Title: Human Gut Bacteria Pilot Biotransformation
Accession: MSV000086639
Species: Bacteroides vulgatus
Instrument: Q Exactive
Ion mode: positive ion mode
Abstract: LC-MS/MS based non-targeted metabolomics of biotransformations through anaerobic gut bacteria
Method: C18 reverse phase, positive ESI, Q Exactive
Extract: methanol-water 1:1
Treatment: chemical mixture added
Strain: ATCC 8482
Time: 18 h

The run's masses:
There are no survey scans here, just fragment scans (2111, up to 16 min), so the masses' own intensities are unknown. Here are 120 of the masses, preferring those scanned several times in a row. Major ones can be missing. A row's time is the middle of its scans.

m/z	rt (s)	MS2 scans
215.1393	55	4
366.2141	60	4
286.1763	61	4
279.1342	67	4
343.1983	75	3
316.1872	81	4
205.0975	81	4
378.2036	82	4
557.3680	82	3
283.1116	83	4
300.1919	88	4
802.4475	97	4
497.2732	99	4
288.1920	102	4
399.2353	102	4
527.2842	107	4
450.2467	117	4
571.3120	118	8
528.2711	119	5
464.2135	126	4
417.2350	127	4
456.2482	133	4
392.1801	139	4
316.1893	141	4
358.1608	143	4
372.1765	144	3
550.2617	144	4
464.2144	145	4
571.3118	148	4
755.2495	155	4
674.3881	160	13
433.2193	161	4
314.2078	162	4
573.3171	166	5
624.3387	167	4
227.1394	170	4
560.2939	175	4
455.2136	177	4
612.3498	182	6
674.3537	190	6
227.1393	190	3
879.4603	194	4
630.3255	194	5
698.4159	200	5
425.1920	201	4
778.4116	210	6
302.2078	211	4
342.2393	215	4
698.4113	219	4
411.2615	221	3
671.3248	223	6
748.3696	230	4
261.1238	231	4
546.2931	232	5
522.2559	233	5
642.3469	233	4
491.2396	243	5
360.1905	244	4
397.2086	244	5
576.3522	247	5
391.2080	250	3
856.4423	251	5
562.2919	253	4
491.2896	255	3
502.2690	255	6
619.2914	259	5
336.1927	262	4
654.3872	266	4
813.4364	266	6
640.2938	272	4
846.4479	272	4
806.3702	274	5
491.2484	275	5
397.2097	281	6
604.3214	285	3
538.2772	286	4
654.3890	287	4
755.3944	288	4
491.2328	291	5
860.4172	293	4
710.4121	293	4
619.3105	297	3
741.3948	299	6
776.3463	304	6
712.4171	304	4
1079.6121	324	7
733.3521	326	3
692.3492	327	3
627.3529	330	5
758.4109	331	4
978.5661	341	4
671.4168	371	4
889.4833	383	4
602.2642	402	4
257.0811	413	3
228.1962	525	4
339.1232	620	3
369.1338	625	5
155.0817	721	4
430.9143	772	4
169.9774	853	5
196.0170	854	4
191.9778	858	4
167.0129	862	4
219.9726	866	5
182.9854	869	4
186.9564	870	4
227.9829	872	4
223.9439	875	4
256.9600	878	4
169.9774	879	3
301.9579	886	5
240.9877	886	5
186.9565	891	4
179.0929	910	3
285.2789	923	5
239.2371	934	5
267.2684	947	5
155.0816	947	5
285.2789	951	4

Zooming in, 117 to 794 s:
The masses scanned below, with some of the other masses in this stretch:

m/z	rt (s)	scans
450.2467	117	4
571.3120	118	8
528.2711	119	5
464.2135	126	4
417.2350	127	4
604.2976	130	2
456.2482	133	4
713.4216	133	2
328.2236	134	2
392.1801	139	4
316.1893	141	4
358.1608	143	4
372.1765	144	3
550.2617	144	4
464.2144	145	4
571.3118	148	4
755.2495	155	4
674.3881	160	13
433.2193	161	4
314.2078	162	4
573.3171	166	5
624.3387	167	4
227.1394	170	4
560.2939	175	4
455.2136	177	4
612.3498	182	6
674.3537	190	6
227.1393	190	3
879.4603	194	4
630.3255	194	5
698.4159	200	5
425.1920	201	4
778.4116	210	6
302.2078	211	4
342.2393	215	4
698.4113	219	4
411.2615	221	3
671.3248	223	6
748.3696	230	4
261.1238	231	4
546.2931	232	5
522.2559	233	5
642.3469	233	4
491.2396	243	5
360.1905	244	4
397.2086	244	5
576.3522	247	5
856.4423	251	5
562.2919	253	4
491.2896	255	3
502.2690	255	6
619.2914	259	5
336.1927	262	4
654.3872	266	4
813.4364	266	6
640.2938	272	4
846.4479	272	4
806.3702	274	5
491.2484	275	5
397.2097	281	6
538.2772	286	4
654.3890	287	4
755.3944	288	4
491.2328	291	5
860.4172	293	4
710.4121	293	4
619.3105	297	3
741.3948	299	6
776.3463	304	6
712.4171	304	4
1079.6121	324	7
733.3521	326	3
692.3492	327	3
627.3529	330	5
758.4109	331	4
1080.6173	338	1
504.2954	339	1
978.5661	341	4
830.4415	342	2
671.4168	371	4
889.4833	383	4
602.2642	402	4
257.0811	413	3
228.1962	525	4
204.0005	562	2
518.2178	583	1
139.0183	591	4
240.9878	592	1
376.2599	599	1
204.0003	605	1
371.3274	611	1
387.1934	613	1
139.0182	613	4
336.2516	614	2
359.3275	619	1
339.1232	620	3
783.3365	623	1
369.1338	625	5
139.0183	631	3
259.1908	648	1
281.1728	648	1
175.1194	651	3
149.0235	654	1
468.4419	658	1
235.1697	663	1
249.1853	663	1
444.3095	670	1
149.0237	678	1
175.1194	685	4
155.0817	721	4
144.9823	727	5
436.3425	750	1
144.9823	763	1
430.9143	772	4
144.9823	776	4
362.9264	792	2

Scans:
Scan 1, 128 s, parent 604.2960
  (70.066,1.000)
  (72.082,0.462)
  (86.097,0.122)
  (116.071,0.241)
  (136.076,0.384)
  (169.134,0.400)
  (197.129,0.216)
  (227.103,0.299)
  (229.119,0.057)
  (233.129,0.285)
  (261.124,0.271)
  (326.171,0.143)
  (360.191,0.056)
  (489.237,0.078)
Fragments: 169.134 C9H17N2O+, 136.076 C8H10NO+, 72.082 C4H10N+, 70.066 C4H8N+. [M+H]+ of C29H41N5O9; probably beta-casochemotide-1, CC(C)C(NC(=O)C1CCCN1C(=O)C(N)Cc1ccc(O)cc1)C(=O)NC(CCC(=O)O)C(=O)N1CCCC1C(=O)O or a near isomer. Likely class: Polypeptides.

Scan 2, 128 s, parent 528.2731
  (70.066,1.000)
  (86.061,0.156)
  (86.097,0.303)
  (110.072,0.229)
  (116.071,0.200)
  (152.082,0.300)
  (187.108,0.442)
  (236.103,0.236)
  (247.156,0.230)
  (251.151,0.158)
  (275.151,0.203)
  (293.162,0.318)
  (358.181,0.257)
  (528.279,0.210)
Fragments with one fitting formula: 152.082 C7H10N3O+, 116.071 C5H10NO2+, 110.072 C5H8N3+, 86.097 C5H12N+, 86.061 C4H8NO+. Possible markers: 110.072 (histidine immonium), 86.097 (leucine or isoleucine immonium). No confident formula. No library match.

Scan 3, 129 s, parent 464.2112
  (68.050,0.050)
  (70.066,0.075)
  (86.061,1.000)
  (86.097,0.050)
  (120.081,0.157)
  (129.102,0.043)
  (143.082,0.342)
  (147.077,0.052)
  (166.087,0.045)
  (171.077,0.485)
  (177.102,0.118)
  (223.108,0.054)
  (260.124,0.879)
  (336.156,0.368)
Fragments with one fitting formula: 171.077 C7H11N2O3+, 147.077 C5H11N2O3+, 143.082 C6H11N2O2+, 120.081 C8H10N+, 86.061 C4H8NO+. Possible markers: 120.081 (phenylalanine immonium). No confident formula. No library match.

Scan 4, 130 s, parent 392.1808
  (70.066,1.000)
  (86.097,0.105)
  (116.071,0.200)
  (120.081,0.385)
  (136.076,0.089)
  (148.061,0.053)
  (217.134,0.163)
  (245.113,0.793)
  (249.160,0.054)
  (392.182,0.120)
Ion C19H26N3O6+, likely [M+H]+ of C19H25N3O6; structure open.
Candidates for C19H25N3O6 [M+H]+, with the chance of each: Pro-Phe-Glu, O=C(O)CCC(NC(=O)C(Cc1ccccc1)NC(=O)C1CCCN1)C(=O)O, p=0.09; Pro-Glu-Phe, O=C(O)CCC(NC(=O)C1CCCN1)C(=O)NC(Cc1ccccc1)C(=O)O, p=0.09; COC(=O)C(CC(=O)O)NC(=O)C1CCCN1C(=O)C(N)Cc1ccccc1 (in silico), p=0.03; other, p=0.79

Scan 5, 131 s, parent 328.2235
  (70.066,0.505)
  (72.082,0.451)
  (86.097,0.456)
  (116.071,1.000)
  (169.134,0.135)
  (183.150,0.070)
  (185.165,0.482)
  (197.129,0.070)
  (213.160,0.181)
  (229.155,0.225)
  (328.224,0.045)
Ion C16H30N3O4+, likely [M+H]+ of C16H29N3O4; structure open. Likely class: Carboxylic acids and derivatives.
Candidates for C16H29N3O4 [M+H]+, with the chance of each: Ile-Val-Pro, CCC(C)C(N)C(=O)NC(C(=O)N1CCCC1C(=O)O)C(C)C, p=0.14; Leu-Val-Pro, CC(C)CC(N)C(=O)NC(C(=O)N1CCCC1C(=O)O)C(C)C, p=0.06; Val-Ile-Pro, CCC(C)C(NC(=O)C(N)C(C)C)C(=O)N1CCCC1C(=O)O, p=0.06; other, p=0.74

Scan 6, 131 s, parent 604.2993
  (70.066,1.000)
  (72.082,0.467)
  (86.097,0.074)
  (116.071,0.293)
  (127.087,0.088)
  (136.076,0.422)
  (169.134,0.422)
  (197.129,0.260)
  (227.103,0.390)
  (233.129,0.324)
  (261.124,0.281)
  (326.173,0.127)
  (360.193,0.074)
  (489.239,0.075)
[M+H]+ of C29H41N5O9; probably beta-casochemotide-1, CC(C)C(NC(=O)C1CCCN1C(=O)C(N)Cc1ccc(O)cc1)C(=O)NC(CCC(=O)O)C(=O)N1CCCC1C(=O)O or a near isomer.

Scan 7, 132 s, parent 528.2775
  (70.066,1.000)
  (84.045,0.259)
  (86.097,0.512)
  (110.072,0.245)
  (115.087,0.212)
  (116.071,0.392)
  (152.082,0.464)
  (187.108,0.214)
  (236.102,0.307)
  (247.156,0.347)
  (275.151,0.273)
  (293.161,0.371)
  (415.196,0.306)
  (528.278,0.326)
Fragments with one fitting formula: 152.082 C7H10N3O+, 116.071 C5H10NO2+, 110.072 C5H8N3+, 86.097 C5H12N+, 84.045 C4H6NO+. Possible markers: 110.072 (histidine immonium), 86.097 (leucine or isoleucine immonium), 84.045 (glutamate or glutamine fragment). No confident formula. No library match.

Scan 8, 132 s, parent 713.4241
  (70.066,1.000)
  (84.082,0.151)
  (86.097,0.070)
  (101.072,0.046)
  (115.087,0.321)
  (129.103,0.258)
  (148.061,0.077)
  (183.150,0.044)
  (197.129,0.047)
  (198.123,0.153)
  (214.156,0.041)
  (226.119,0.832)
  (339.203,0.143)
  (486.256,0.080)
Ion C32H57N8O10+, likely [M+H]+ of C32H56N8O10; structure open. Likely class: Carboxylic acids and derivatives.

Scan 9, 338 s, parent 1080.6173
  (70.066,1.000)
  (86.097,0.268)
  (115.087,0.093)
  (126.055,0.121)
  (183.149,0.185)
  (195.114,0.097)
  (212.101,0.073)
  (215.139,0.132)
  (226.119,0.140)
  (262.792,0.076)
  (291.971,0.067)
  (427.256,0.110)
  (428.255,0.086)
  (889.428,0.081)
Best ion formula, uncertain: C49H83N12O15+. What was isolated is the M+1 isotope of that ion.

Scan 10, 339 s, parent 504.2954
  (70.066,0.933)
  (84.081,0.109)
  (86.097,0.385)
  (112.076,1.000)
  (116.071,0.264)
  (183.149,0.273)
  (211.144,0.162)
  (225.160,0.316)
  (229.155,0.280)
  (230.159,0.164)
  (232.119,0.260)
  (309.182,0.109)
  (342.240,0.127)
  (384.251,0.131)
Fragments with one fitting formula: 116.071 C5H10NO2+, 112.076 C6H10NO+, 86.097 C5H12N+, 84.081 C5H10N+. Possible markers: 86.097 (leucine or isoleucine immonium). No confident formula. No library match.

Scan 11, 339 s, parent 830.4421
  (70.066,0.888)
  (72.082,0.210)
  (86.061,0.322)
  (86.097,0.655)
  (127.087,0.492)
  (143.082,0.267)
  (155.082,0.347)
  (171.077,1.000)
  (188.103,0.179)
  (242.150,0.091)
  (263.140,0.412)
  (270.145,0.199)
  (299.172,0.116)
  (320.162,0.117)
Assigned ions: 171.077 C7H11N2O3+, 86.097 C5H12N+, 70.066 C4H8N+. Ion C39H60N9O11+, likely [M+H]+ of C39H59N9O11; structure open.

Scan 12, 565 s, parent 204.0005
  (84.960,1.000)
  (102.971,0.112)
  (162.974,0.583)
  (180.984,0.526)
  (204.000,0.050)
Likely inorganic or metal-containing ion.

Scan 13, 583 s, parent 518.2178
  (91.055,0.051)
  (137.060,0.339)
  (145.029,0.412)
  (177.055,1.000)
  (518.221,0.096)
Candidate ion formulas, none certain: C22H36N3O9S+, score 0.29. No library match.

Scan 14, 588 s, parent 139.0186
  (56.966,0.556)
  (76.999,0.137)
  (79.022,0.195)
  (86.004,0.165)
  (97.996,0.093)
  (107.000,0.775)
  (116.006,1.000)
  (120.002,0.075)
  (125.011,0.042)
Likely calcium adduct ion: CaC4H7N2O+. This scan alone may not settle the call.

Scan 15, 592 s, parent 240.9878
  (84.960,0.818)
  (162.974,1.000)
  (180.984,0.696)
Likely inorganic or metal-containing ion.

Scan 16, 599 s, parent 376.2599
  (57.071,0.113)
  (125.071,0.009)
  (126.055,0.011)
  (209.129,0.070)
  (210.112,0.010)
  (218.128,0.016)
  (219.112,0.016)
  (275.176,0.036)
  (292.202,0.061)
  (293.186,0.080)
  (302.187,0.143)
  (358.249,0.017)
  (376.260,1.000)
Mass differences fit H2O to 358.249. Fragments: 302.187 C17H24N3O2+, 57.071 C4H9+. Likely CC(C)(C)C(=O)Nc1cc(NC(=O)C(C)(C)C)cc(NC(=O)C(C)(C)C)c1 (C21H33N3O3, [M+H]+).
Candidates for C21H33N3O3 [M+H]+, with the chance of each: CC(C)(C)C(=O)Nc1cc(NC(=O)C(C)(C)C)cc(NC(=O)C(C)(C)C)c1, p=0.75; other, p=0.25

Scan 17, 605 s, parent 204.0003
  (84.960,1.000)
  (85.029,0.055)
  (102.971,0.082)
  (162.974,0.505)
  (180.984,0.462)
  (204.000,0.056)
Likely inorganic or metal-containing ion.

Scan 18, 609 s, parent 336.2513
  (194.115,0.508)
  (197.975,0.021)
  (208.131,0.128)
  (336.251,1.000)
Composition C18H35NNaO3+; not identified further. This scan alone may not settle the call.
Candidates for C18H35NO3 [M+Na]+, with the chance of each: N-palmitoylglycine, CCCCCCCCCCCCCCCC(=O)NCC(=O)O, p=0.22; 9-(nonanoylamino)nonanoic Acid, CCCCCCCCC(=O)NCCCCCCCCC(=O)O, p=0.03; other, p=0.75

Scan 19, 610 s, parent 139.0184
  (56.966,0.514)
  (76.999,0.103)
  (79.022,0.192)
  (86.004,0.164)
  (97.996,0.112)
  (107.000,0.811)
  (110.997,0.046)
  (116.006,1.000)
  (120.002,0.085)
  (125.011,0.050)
Likely calcium adduct ion: CaC4H7N2O+. This scan alone may not settle the call.

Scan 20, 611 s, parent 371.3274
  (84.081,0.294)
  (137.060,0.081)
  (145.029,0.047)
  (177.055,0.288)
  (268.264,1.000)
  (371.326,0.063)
Best ion formula, uncertain: C21H43N2O3+.

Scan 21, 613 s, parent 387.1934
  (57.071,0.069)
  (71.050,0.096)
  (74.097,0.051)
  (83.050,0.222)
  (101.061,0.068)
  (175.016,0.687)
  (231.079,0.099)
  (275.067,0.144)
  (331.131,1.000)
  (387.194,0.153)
Mass differences fit C4H8 to 331.131. Best ion formula, uncertain: C21H27N2O5+.

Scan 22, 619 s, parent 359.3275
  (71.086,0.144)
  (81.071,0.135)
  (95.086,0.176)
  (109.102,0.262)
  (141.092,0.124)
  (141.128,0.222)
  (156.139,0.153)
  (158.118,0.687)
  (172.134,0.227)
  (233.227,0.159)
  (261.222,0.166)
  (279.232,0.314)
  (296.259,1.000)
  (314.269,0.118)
Mass differences fit C2H7N to 314.269. Fragments: 296.259 C18H34NO2+, 172.134 C9H18NO2+, 158.118 C8H16NO2+, 109.102 C8H13+. Best ion formula, uncertain: C20H43N2O3+.

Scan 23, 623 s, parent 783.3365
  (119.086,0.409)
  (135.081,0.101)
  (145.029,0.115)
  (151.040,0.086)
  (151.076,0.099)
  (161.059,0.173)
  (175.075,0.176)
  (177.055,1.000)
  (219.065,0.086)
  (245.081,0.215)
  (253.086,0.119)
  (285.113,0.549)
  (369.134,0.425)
Fragments with one fitting formula: 151.076 C9H11O2+, 135.081 C9H11O+, 119.086 C9H11+. No confident formula. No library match.

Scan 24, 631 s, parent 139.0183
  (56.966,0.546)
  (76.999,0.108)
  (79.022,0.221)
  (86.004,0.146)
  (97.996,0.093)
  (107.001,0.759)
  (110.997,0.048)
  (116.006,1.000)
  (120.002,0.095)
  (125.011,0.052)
Likely calcium adduct ion: CaC4H7N2O+. This scan alone may not settle the call.

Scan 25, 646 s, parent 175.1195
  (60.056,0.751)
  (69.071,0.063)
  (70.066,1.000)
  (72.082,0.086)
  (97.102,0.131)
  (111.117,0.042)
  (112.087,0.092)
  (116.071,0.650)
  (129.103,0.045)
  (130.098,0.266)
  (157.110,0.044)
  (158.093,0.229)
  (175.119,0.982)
Mass differences fit NH3 to 158.093, CH3NO to 130.098. [M+H]+ of C6H14N4O2; a weak lead is Arginine, NC(N)=NCCCC(N)C(=O)O or something close to it. Likely class: Carboxylic acids and derivatives.
Candidates for C6H14N4O2 [M+H]+, with the chance of each: Arginine, NC(N)=NCCCC(N)C(=O)O, p=0.48; other, p=0.52

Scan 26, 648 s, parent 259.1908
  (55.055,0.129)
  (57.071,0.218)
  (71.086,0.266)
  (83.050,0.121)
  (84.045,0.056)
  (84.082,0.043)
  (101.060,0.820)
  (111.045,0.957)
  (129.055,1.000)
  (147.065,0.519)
[M+H]+ of C14H26O4; probably Mono(2-ethylhexyl) adipate, CCCCC(CC)COC(=O)CCCCC(=O)O or a near isomer.
Candidates for C14H26O4 [M+H]+, with the chance of each: Mono(2-ethylhexyl) adipate, CCCCC(CC)COC(=O)CCCCC(=O)O, p=0.40; Diisobutyl adipate, CC(C)COC(=O)CCCCC(=O)OCC(C)C, p=0.04; other, p=0.56

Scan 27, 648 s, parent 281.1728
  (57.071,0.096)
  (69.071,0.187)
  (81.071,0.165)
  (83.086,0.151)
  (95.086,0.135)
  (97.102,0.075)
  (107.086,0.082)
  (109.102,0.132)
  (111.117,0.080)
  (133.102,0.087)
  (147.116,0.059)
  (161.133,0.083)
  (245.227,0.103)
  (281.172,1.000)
Comes out with scan 26, and together they fit one molecule, C14H26O4, as [M+H]+ there and [M+Na]+ here. The ion is then C14H26NaO4+.

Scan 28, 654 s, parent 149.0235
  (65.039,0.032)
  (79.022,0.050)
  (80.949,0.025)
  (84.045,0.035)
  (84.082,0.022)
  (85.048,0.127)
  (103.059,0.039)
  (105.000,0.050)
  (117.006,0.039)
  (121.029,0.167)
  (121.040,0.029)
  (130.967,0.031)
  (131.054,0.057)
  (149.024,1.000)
Mass differences fit CO to 121.029. Fragments with one fitting formula: 84.045 C4H6NO+. Possible markers: 84.045 (glutamate or glutamine fragment). No confident formula. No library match.

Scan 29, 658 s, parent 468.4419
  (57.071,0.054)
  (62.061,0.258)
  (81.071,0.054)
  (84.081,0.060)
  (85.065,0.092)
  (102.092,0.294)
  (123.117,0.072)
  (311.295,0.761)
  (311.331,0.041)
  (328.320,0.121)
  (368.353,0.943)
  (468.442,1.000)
[M+H]+ of C29H57NO3; probably CCCCCCCCCCCCCCCCCC(=O)OCCN1C(C)(C)CC(O)CC1(C)C or a near isomer.

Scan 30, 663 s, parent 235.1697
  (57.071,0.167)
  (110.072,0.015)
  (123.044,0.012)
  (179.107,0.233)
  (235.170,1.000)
Mass differences fit C4H8 to 179.107. Fragments: 179.107 C11H15O2+, 123.044 C7H7O2+, 57.071 C4H9+. Likely 3,5-Ditert-butyl-4-hydroxybenzaldehyde, CC(C)(C)c1cc(C=O)cc(C(C)(C)C)c1O (C15H22O2, [M+H]+).
Candidates for C15H22O2 [M+H]+, with the chance of each: 3,5-Ditert-butyl-4-hydroxybenzaldehyde, CC(C)(C)c1cc(C=O)cc(C(C)(C)C)c1O, p=0.88; 3,5-Di-tert-butylsalicylaldehyde, CC(C)(C)c1cc(C=O)c(O)c(C(C)(C)C)c1, p=0.06; other, p=0.06

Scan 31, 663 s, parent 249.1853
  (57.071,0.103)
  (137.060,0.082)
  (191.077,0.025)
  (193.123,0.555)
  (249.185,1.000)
Mass differences fit C4H8 to 193.123. Fragments: 193.123 C12H17O2+, 137.060 C8H9O2+, 57.071 C4H9+. Likely 3',5'-Bis(tert-butyl)-4'-hydroxyacetophenone, CC(=O)c1cc(C(C)(C)C)c(O)c(C(C)(C)C)c1 (C16H24O2, [M+H]+).
Candidates for C16H24O2 [M+H]+, with the chance of each: 3',5'-Bis(tert-butyl)-4'-hydroxyacetophenone, CC(=O)c1cc(C(C)(C)C)c(O)c(C(C)(C)C)c1, p=0.76; 1-(3,5-ditert-butyl-2-hydroxyphenyl)ethanone, CC(=O)c1cc(C(C)(C)C)cc(C(C)(C)C)c1O, p=0.03; 7-tert-butyl-2,2,8-trimethyl-3,4-dihydrochromen-6-ol, Cc1c2c(cc(O)c1C(C)(C)C)CCC(C)(C)O2, p=0.03; other, p=0.18

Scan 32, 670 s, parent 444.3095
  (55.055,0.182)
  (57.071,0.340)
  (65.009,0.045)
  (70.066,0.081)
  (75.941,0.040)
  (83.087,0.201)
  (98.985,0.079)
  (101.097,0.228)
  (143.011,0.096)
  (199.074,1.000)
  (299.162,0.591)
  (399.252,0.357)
Mass differences fit C2H7N to 399.252. Ion C20H47NO7P+, likely [M+NH4]+ of C20H43O7P; structure open. Likely class: Organic phosphoric acids and derivatives.

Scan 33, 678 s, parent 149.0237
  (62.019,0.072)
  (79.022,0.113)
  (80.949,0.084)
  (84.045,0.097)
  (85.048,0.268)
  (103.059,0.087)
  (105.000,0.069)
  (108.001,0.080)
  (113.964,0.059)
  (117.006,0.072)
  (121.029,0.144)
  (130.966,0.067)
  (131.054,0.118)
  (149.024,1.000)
Mass differences fit CO to 121.029. Composition C8H5O3+; not identified further. This scan alone may not settle the call.

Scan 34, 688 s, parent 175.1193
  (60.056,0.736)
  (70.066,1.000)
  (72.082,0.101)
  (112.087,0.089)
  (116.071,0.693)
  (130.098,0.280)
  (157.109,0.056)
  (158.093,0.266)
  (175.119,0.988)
Mass differences fit NH3 to 158.093, CH3NO to 130.098. [M+H]+ of C6H14N4O2; a weak lead is Arginine, NC(N)=NCCCC(N)C(=O)O or something close to it.
Candidates for C6H14N4O2 [M+H]+, with the chance of each: Arginine, NC(N)=NCCCC(N)C(=O)O, p=0.49; other, p=0.51

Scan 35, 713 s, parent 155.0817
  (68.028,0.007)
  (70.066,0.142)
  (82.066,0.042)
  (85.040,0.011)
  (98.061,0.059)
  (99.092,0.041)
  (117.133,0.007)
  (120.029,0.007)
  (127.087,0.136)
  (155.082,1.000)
Mass differences fit CO to 127.087. [M+H]+ of C7H10N2O2; probably Cyclo-prolylglycine, O=C1NCC(=O)N2CCCC12 or a near isomer.
Candidates for C7H10N2O2 [M+H]+, with the chance of each: Cyclo-prolylglycine, O=C1NCC(=O)N2CCCC12, p=0.46; other, p=0.54

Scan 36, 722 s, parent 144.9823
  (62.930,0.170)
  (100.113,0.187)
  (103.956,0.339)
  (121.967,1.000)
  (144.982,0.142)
Likely inorganic or metal-containing ion.

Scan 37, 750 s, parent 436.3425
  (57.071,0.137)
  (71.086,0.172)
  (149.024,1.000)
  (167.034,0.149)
Ion C26H46NO4+, likely [M+NH4]+ of C26H42O4; structure open.
Candidates for C26H42O4 [M+NH4]+, with the chance of each: Dinonyl phthalate, CCCCCCCCCOC(=O)c1ccccc1C(=O)OCCCCCCCCC, p=0.11; Octyl decyl phthalate, CCCCCCCCCCOC(=O)c1ccccc1C(=O)OCCCCCCCC, p=0.05; 1-O-heptyl 2-O-undecyl benzene-1,2-dicarboxylate, CCCCCCCCCCCOC(=O)c1ccccc1C(=O)OCCCCCCC, p=0.04; bis(2-ethylheptyl) benzene-1,2-dicarboxylate, CCCCCC(CC)COC(=O)c1ccccc1C(=O)OCC(CC)CCCCC, p=0.03; other, p=0.77

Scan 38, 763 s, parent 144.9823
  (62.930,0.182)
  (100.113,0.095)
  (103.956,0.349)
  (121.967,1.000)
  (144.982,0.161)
Likely inorganic or metal-containing ion.

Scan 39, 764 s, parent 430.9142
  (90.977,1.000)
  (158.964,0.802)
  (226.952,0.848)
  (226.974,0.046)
Likely salt cluster ion.

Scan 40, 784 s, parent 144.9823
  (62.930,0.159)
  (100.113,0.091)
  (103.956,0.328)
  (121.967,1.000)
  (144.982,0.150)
Likely inorganic or metal-containing ion.

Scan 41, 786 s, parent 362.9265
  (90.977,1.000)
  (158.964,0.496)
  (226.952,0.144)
Likely salt cluster ion.

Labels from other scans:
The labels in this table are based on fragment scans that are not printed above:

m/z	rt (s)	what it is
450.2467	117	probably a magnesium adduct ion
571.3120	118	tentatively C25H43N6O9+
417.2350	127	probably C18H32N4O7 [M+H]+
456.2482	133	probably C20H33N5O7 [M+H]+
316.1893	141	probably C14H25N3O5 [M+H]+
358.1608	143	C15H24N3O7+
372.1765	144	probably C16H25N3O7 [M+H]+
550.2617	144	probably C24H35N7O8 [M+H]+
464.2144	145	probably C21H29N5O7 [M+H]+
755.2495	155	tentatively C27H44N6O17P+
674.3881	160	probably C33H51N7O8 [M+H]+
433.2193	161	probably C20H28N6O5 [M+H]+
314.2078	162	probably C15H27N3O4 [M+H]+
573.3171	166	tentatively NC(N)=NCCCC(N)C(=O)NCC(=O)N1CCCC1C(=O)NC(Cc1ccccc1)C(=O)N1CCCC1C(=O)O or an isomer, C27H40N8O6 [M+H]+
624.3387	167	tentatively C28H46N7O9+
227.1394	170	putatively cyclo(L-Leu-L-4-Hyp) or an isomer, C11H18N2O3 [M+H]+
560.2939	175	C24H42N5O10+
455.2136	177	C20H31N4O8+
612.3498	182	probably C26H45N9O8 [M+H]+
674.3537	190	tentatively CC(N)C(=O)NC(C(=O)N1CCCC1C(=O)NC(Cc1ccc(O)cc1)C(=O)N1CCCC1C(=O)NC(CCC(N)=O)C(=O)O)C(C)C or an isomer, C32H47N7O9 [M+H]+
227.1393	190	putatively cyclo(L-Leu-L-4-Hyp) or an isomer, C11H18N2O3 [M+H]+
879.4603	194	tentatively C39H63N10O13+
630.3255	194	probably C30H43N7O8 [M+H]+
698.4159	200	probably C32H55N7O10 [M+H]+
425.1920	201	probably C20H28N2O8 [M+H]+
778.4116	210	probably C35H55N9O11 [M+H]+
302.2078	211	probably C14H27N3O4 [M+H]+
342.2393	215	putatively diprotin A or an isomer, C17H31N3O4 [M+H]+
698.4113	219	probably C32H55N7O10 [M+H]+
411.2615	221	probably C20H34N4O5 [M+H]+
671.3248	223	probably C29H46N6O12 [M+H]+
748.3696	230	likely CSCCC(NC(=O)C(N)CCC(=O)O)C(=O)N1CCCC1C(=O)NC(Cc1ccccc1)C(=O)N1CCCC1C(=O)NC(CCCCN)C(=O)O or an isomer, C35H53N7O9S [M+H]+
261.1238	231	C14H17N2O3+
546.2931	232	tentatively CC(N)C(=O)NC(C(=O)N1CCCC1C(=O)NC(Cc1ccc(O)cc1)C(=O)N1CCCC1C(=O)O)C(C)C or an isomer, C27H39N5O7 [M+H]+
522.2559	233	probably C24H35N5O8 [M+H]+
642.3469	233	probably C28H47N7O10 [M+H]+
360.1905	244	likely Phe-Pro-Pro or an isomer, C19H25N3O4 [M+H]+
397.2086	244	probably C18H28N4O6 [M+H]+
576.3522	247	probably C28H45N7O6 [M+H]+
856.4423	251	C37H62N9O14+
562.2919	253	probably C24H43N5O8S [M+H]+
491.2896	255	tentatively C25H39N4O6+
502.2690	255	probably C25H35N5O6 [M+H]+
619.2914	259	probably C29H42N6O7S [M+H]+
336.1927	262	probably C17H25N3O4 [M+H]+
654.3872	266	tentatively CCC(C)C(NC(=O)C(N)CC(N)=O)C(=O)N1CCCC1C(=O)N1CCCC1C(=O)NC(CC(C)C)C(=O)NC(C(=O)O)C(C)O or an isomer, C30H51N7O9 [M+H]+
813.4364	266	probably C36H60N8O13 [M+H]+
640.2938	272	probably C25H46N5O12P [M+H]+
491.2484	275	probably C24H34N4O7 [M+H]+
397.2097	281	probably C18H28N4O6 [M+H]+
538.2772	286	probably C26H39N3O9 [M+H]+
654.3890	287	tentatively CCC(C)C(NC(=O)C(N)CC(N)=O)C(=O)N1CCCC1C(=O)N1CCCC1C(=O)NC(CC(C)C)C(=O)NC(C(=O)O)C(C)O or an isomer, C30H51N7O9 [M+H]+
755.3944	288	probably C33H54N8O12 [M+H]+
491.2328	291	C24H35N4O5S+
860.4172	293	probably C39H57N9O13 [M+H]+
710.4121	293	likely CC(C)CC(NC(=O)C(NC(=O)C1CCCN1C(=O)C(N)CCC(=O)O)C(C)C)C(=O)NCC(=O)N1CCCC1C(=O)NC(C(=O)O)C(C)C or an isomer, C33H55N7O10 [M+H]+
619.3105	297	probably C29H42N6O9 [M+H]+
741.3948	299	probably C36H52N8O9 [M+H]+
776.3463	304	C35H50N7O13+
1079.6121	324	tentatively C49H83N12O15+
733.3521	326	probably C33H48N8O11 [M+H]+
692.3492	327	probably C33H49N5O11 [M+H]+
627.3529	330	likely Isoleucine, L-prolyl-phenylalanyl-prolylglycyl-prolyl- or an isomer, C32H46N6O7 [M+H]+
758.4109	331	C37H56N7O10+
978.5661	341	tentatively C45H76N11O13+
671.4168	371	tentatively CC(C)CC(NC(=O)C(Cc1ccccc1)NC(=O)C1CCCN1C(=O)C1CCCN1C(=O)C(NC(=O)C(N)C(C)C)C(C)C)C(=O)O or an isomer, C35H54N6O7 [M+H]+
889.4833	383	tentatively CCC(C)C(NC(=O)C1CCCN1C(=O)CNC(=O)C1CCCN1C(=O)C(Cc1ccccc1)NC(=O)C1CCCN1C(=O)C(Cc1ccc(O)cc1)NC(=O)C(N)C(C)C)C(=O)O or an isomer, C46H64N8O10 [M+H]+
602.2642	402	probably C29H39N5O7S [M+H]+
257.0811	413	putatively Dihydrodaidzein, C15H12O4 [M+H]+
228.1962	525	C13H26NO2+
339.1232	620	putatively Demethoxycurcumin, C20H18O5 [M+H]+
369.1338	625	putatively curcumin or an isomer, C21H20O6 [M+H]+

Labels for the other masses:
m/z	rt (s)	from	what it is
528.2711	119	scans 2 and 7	unknown
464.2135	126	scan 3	unknown
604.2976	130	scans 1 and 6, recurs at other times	likely beta-casochemotide-1 or an isomer, C29H41N5O9 [M+H]+ (perhaps background, or a peak's tail)
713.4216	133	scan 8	probably C32H56N8O10 [M+H]+
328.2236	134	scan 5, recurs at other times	probably C16H29N3O4 [M+H]+ (perhaps background, or a peak's tail)
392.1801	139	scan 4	probably C19H25N3O6 [M+H]+
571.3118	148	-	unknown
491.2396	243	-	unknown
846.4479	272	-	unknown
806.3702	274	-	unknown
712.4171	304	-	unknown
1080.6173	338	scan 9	perhaps an isotope peak of C49H83N12O15+
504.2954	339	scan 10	unknown
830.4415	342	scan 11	probably C39H59N9O11 [M+H]+
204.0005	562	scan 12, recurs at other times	probably an inorganic or metal-containing ion (perhaps background, or a peak's tail)
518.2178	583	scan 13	unknown
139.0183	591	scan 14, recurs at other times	probably a calcium adduct ion (perhaps background, or a peak's tail)
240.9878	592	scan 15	probably an inorganic or metal-containing ion
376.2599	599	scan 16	likely CC(C)(C)C(=O)Nc1cc(NC(=O)C(C)(C)C)cc(NC(=O)C(C)(C)C)c1, C21H33N3O3 [M+H]+, usually a lab contaminant
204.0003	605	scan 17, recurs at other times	probably an inorganic or metal-containing ion (perhaps background, or a peak's tail)
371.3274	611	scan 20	tentatively C21H43N2O3+
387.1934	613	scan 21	tentatively C21H27N2O5+
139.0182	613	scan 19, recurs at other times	probably a calcium adduct ion (perhaps background, or a peak's tail)
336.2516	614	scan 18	probably C18H35NNaO3+
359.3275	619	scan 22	tentatively C20H43N2O3+
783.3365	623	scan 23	unknown
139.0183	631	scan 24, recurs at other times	probably a calcium adduct ion (perhaps background, or a peak's tail)
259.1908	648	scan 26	likely Mono(2-ethylhexyl) adipate or an isomer, C14H26O4 [M+H]+, usually a lab contaminant
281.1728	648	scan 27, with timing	probably [M+Na]+ of the molecule that gives 259.1908 (likely Mono(2-ethylhexyl) adipate or an isomer), usually a lab contaminant
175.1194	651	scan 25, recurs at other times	tentatively Arginine or an isomer, C6H14N4O2 [M+H]+ (perhaps background, or a peak's tail)
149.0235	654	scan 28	unknown
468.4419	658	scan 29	likely CCCCCCCCCCCCCCCCCC(=O)OCCN1C(C)(C)CC(O)CC1(C)C or an isomer, C29H57NO3 [M+H]+, usually a lab contaminant
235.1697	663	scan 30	likely 3,5-Ditert-butyl-4-hydroxybenzaldehyde, C15H22O2 [M+H]+, usually a lab contaminant
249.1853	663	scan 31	likely 3',5'-Bis(tert-butyl)-4'-hydroxyacetophenone, C16H24O2 [M+H]+, usually a lab contaminant
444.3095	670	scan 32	probably C20H43O7P [M+NH4]+
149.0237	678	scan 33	probably C8H5O3+
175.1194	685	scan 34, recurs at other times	tentatively Arginine or an isomer, C6H14N4O2 [M+H]+ (perhaps background, or a peak's tail)
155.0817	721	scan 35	likely Cyclo-prolylglycine or an isomer, C7H10N2O2 [M+H]+
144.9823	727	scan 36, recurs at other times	probably an inorganic or metal-containing ion (perhaps background, or a peak's tail)
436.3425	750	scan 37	probably C26H42O4 [M+NH4]+
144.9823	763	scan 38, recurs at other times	probably an inorganic or metal-containing ion (perhaps background, or a peak's tail)
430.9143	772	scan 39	probably a salt cluster ion
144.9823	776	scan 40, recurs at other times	probably an inorganic or metal-containing ion (perhaps background, or a peak's tail)
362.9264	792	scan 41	probably a salt cluster ion

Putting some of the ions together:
- At 648 s, 2 masses probably come from one molecule, likely Mono(2-ethylhexyl) adipate or an isomer (C14H26O4), usually a lab contaminant: 259.1908 [M+H]+ and 281.1728 [M+Na]+.